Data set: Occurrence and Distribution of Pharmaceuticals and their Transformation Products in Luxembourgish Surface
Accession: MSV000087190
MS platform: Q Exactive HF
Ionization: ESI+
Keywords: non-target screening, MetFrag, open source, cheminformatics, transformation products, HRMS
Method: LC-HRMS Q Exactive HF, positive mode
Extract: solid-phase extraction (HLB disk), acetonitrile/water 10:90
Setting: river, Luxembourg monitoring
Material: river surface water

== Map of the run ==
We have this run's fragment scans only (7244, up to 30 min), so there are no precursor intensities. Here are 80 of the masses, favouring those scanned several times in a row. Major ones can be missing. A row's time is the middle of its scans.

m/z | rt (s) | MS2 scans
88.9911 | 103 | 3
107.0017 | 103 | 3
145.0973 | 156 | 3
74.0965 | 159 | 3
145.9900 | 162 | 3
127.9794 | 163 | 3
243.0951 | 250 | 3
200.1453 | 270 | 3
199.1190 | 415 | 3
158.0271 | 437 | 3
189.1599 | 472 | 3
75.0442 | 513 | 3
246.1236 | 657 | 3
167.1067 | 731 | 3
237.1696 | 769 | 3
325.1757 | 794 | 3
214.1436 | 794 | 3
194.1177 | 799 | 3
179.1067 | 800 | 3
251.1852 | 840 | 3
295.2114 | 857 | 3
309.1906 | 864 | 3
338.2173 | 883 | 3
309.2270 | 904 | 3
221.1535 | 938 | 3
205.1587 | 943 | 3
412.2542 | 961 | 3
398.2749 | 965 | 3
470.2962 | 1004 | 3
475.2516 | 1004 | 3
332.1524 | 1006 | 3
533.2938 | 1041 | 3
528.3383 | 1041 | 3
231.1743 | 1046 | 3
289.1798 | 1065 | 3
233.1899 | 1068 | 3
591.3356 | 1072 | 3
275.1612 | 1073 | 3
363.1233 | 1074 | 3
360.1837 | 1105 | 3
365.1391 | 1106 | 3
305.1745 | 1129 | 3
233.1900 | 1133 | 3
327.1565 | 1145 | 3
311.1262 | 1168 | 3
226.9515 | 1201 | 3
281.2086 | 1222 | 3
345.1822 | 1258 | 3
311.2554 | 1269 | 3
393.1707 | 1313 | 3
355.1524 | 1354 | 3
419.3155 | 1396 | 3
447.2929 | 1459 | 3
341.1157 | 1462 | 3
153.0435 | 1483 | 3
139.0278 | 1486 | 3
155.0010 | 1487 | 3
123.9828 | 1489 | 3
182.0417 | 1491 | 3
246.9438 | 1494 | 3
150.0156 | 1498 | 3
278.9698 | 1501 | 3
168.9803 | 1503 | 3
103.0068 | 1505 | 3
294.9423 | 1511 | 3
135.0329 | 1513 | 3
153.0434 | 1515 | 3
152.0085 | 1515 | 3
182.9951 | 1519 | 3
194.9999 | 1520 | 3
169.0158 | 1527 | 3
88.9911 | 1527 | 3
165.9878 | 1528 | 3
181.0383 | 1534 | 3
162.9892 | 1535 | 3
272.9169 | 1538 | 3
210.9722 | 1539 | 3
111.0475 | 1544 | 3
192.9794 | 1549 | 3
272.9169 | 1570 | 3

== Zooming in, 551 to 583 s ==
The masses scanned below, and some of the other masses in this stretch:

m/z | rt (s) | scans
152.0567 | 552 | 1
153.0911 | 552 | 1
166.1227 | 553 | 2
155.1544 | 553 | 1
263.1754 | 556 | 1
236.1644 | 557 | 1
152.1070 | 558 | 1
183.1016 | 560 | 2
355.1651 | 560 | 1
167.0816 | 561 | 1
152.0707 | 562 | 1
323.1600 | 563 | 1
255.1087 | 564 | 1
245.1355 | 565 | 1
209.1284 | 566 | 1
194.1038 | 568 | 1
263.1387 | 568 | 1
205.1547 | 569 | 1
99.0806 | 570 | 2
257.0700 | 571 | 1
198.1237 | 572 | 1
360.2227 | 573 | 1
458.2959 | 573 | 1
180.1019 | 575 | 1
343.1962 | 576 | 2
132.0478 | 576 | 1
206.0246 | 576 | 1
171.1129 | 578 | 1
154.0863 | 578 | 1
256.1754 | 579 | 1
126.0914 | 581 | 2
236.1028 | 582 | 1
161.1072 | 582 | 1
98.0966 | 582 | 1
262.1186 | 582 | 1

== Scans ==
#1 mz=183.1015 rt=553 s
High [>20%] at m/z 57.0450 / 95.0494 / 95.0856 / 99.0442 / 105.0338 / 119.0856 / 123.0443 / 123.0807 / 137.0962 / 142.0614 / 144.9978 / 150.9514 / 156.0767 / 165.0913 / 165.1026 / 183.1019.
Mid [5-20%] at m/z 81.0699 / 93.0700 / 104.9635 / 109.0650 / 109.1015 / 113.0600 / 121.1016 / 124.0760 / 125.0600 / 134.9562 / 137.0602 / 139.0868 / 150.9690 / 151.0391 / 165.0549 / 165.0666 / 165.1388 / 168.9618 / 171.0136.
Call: Fragment formulas: 165.0913 C10H13O2+, 137.0962 C9H13O+, 123.0807 C8H11O+, 123.0443 C7H7O2+, 119.0856 C9H11+, 95.0856 C7H11+. Composition C10H15O3+; not identified further. (p = 0.99)

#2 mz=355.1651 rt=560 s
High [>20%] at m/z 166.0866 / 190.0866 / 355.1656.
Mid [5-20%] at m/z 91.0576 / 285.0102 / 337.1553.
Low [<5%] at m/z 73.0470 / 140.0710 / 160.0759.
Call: Fragment formulas: 190.0866 C11H12NO2+, 166.0866 C9H12NO2+. Likely formula C20H22N2O4 ([M+H]+, ion C20H23N2O4+). (p = 0.88).
Chance of each structure for C20H22N2O4 [M+H]+:
  0.12 COc1ccc2c(c1)NC(=O)C21CCN2C(=O)C3=C(C)OCCC3CC21
  0.88 none of these

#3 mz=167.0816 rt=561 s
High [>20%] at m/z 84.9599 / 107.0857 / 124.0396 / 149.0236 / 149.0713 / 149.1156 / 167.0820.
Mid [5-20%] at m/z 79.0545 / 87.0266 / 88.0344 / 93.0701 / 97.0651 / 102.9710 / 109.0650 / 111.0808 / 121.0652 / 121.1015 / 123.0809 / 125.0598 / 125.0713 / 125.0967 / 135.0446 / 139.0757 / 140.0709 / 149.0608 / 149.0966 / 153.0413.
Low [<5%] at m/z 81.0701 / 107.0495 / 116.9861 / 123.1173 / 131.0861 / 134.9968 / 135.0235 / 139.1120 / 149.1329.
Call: Mass differences fit H2O to 149.0713, HCN to 140.0709. Peaks explained: 149.0713 C8H9N2O+, 140.0709 C7H10NO2+, 124.0396 C6H6NO2+, 109.0650 C7H9O+. Likely formula C8H10N2O2 ([M+H]+, ion C8H11N2O2+).

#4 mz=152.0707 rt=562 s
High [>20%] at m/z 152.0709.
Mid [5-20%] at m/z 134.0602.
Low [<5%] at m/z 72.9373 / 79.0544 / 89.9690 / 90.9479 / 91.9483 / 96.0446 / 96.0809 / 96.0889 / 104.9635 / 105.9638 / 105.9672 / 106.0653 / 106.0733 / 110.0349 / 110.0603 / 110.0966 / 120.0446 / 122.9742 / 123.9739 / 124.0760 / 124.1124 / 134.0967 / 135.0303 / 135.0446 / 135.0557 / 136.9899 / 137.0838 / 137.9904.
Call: Peaks explained: 134.0602 C8H8NO+, 124.0760 C7H10NO+. Composition C8H10NO2+; not identified further. (p = 1.00).
Chance of each structure for C8H9NO2 [M+H]+:
  0.06 Acetaminophen, CC(=O)Nc1ccc(O)cc1
  0.04 2,6,7,8-tetrahydro-1,2-benzoxazin-5-one, O=C1CCCC2=C1C=CNO2
  0.90 none of these

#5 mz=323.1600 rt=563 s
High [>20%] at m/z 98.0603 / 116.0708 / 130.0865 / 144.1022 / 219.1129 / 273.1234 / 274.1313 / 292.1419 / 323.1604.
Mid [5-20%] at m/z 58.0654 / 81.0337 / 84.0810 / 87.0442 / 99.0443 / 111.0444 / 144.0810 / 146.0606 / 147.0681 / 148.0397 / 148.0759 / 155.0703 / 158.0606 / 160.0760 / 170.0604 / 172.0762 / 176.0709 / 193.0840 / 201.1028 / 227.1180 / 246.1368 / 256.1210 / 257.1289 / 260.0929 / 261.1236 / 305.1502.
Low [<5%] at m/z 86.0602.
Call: Assigned product ions: 130.0865 C6H12NO2+, 116.0708 C5H10NO2+. Likely formula C16H22N2O5 ([M+H]+, ion C16H23N2O5+). (p = 0.83)

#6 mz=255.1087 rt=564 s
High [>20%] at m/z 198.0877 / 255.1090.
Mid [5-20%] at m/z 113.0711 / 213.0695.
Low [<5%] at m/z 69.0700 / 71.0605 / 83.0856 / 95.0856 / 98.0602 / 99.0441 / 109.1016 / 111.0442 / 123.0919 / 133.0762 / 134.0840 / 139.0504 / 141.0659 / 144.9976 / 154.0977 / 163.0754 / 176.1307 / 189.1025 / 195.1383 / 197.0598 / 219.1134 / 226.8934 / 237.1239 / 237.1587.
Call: Fragments: 198.0877 C8H12N3O3+, 113.0711 C5H9N2O+. Likely formula C10H14N4O4 ([M+H]+, ion C10H15N4O4+). (p = 0.92)

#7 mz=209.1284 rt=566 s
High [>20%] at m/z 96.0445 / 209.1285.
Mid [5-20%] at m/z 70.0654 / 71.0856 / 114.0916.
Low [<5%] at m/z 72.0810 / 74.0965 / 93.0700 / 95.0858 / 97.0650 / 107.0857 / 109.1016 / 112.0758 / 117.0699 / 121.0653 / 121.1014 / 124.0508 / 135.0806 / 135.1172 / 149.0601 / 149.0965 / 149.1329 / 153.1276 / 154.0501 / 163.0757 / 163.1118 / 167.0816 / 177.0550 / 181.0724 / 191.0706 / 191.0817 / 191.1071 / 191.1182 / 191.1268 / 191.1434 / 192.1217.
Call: Assigned product ions: 191.1182 C11H15N2O+, 114.0916 C6H12NO+, 96.0445 C5H6NO+, 72.0810 C4H10N+, 71.0856 C5H11+, 70.0654 C4H8N+. Composition C11H17N2O2+; not identified further. (p = 0.98)

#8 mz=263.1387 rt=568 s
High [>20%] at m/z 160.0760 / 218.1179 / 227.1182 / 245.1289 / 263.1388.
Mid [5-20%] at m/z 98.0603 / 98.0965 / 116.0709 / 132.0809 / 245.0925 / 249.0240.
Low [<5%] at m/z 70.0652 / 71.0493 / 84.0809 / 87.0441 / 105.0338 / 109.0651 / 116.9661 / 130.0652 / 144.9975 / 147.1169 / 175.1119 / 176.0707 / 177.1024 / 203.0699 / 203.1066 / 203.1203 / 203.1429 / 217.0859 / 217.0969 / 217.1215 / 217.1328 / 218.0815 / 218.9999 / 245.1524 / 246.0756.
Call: Assigned ions: 245.1289 C14H17N2O2+, 227.1182 C14H15N2O+. Tentative composition C14H19N2O3+. (p = 0.88)

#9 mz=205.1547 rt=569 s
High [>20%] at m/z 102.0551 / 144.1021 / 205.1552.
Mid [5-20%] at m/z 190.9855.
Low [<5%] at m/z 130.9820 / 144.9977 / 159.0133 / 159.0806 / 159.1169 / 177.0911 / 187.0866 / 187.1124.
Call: Low-mass fragments fit 144.1021 C7H14NO2+, 102.0551 C4H8NO2+. Tentative formulas, best first: C9H21N2O3+, score 0.30.

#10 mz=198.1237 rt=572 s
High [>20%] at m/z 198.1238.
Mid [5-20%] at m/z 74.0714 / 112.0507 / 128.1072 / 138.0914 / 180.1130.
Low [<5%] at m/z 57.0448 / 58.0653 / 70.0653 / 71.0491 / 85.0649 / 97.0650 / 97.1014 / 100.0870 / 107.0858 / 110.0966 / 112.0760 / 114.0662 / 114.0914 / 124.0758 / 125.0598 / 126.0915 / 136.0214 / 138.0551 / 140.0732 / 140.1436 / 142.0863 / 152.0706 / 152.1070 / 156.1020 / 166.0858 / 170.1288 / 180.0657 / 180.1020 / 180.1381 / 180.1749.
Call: Assigned ions: 180.1130 C9H14N3O+, 128.1072 C7H14NO+. Tentative composition C9H16N3O2+. (p = 0.69)

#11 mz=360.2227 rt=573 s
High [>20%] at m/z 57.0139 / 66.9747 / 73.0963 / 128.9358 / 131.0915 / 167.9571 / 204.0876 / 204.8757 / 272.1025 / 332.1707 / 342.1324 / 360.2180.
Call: Tentative composition C14H34NO9+. Another ion of the same compound would help confirm this.

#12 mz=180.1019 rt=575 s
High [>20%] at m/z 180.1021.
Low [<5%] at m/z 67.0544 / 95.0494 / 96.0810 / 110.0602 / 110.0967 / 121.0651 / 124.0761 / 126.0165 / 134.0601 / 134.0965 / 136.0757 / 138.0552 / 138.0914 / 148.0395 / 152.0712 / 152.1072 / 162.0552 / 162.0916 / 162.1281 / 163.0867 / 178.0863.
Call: Mass differences fit H2O to 162.0916, CO to 152.1072, C2H4 to 152.0712, C2H2O to 138.0914. Fragments: 162.0916 C10H12NO+, 152.1072 C9H14NO+, 152.0712 C8H10NO2+, 138.0914 C8H12NO+. Likely formula C10H13NO2 ([M+H]+, ion C10H14NO2+). (p = 0.70).
Chance of each structure for C10H13NO2 [M+H]+:
  0.29 Maltoxazine, O=C1CCC2=C1N1CCCC1OC2
  0.05 CC(=O)C1=C2CCCNC2=C(O)C1
  0.05 4,6,7,8-tetrahydro-1-methyl-2,5(1h,3h)-quinolinedione, CN1C(=O)CCC2=C1CCCC2=O
  0.61 none of these

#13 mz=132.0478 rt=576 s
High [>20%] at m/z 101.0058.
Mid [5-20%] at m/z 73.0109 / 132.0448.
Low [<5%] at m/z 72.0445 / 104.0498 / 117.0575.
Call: Assigned product ions: 101.0058 C4H5OS+, 73.0109 C3H5S+. Composition C5H10NOS+; not identified further. (p = 1.00)

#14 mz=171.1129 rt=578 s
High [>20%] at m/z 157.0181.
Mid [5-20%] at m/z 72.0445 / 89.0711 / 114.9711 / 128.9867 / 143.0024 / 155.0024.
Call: Assigned product ions: 89.0711 C3H9N2O+, 72.0445 C3H6NO+. Tentative composition C8H15N2O2+. Some main peaks are unassigned, so the spectrum may be mixed.

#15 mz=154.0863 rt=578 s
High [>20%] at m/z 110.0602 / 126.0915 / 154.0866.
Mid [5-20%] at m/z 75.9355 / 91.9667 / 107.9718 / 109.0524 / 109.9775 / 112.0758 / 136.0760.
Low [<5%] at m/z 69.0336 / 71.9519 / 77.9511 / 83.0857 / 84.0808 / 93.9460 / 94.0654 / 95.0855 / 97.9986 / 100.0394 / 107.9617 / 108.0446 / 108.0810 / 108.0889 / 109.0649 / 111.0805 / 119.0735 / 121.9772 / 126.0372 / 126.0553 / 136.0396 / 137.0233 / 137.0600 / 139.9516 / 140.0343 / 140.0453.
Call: Peaks explained: 126.0915 C7H12NO+, 110.0602 C6H8NO+. Composition C8H12NO2+; not identified further. (p = 1.00)

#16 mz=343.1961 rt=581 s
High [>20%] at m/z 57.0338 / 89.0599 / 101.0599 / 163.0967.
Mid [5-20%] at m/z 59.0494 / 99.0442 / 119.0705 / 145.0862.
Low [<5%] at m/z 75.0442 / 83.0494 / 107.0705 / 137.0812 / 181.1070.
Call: Assigned ions: 163.0967 C7H15O4+, 101.0599 C5H9O2+, 57.0338 C3H5O+. Likely formula C14H30O9 ([M+H]+, ion C14H31O9+). (p = 0.97)

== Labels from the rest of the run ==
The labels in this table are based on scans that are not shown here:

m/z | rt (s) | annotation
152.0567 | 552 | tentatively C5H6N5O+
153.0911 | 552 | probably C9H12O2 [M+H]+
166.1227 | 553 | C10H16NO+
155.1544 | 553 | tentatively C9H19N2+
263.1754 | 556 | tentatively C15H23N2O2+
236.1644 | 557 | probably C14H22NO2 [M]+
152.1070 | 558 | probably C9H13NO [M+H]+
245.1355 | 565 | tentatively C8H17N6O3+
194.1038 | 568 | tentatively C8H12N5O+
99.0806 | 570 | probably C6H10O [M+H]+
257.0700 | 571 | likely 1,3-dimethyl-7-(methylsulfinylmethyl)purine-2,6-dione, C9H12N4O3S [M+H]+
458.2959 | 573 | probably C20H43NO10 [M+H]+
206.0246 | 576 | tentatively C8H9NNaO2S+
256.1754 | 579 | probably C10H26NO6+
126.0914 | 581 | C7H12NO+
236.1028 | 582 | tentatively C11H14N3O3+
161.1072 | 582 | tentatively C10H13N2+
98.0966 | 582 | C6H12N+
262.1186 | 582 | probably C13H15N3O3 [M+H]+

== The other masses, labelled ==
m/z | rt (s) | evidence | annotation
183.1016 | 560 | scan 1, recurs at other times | C10H15O3+ (perhaps background, or a peak's tail)
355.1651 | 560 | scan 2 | probably C20H22N2O4 [M+H]+
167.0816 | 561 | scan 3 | probably C8H10N2O2 [M+H]+
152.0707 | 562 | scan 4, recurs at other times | C8H10NO2+ (perhaps background, or a peak's tail)
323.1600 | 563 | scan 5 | probably C16H22N2O5 [M+H]+
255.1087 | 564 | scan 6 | probably C10H14N4O4 [M+H]+
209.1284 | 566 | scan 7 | C11H17N2O2+
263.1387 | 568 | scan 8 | tentatively C14H19N2O3+
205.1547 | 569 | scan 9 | unknown
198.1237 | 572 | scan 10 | tentatively C9H16N3O2+
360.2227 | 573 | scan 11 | tentatively C14H34NO9+
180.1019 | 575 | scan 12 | probably C10H13NO2 [M+H]+
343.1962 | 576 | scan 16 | probably C14H30O9 [M+H]+
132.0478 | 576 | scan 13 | C5H10NOS+
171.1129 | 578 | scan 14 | tentatively C8H15N2O2+ (the spectrum may be mixed)
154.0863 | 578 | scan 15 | C8H12NO2+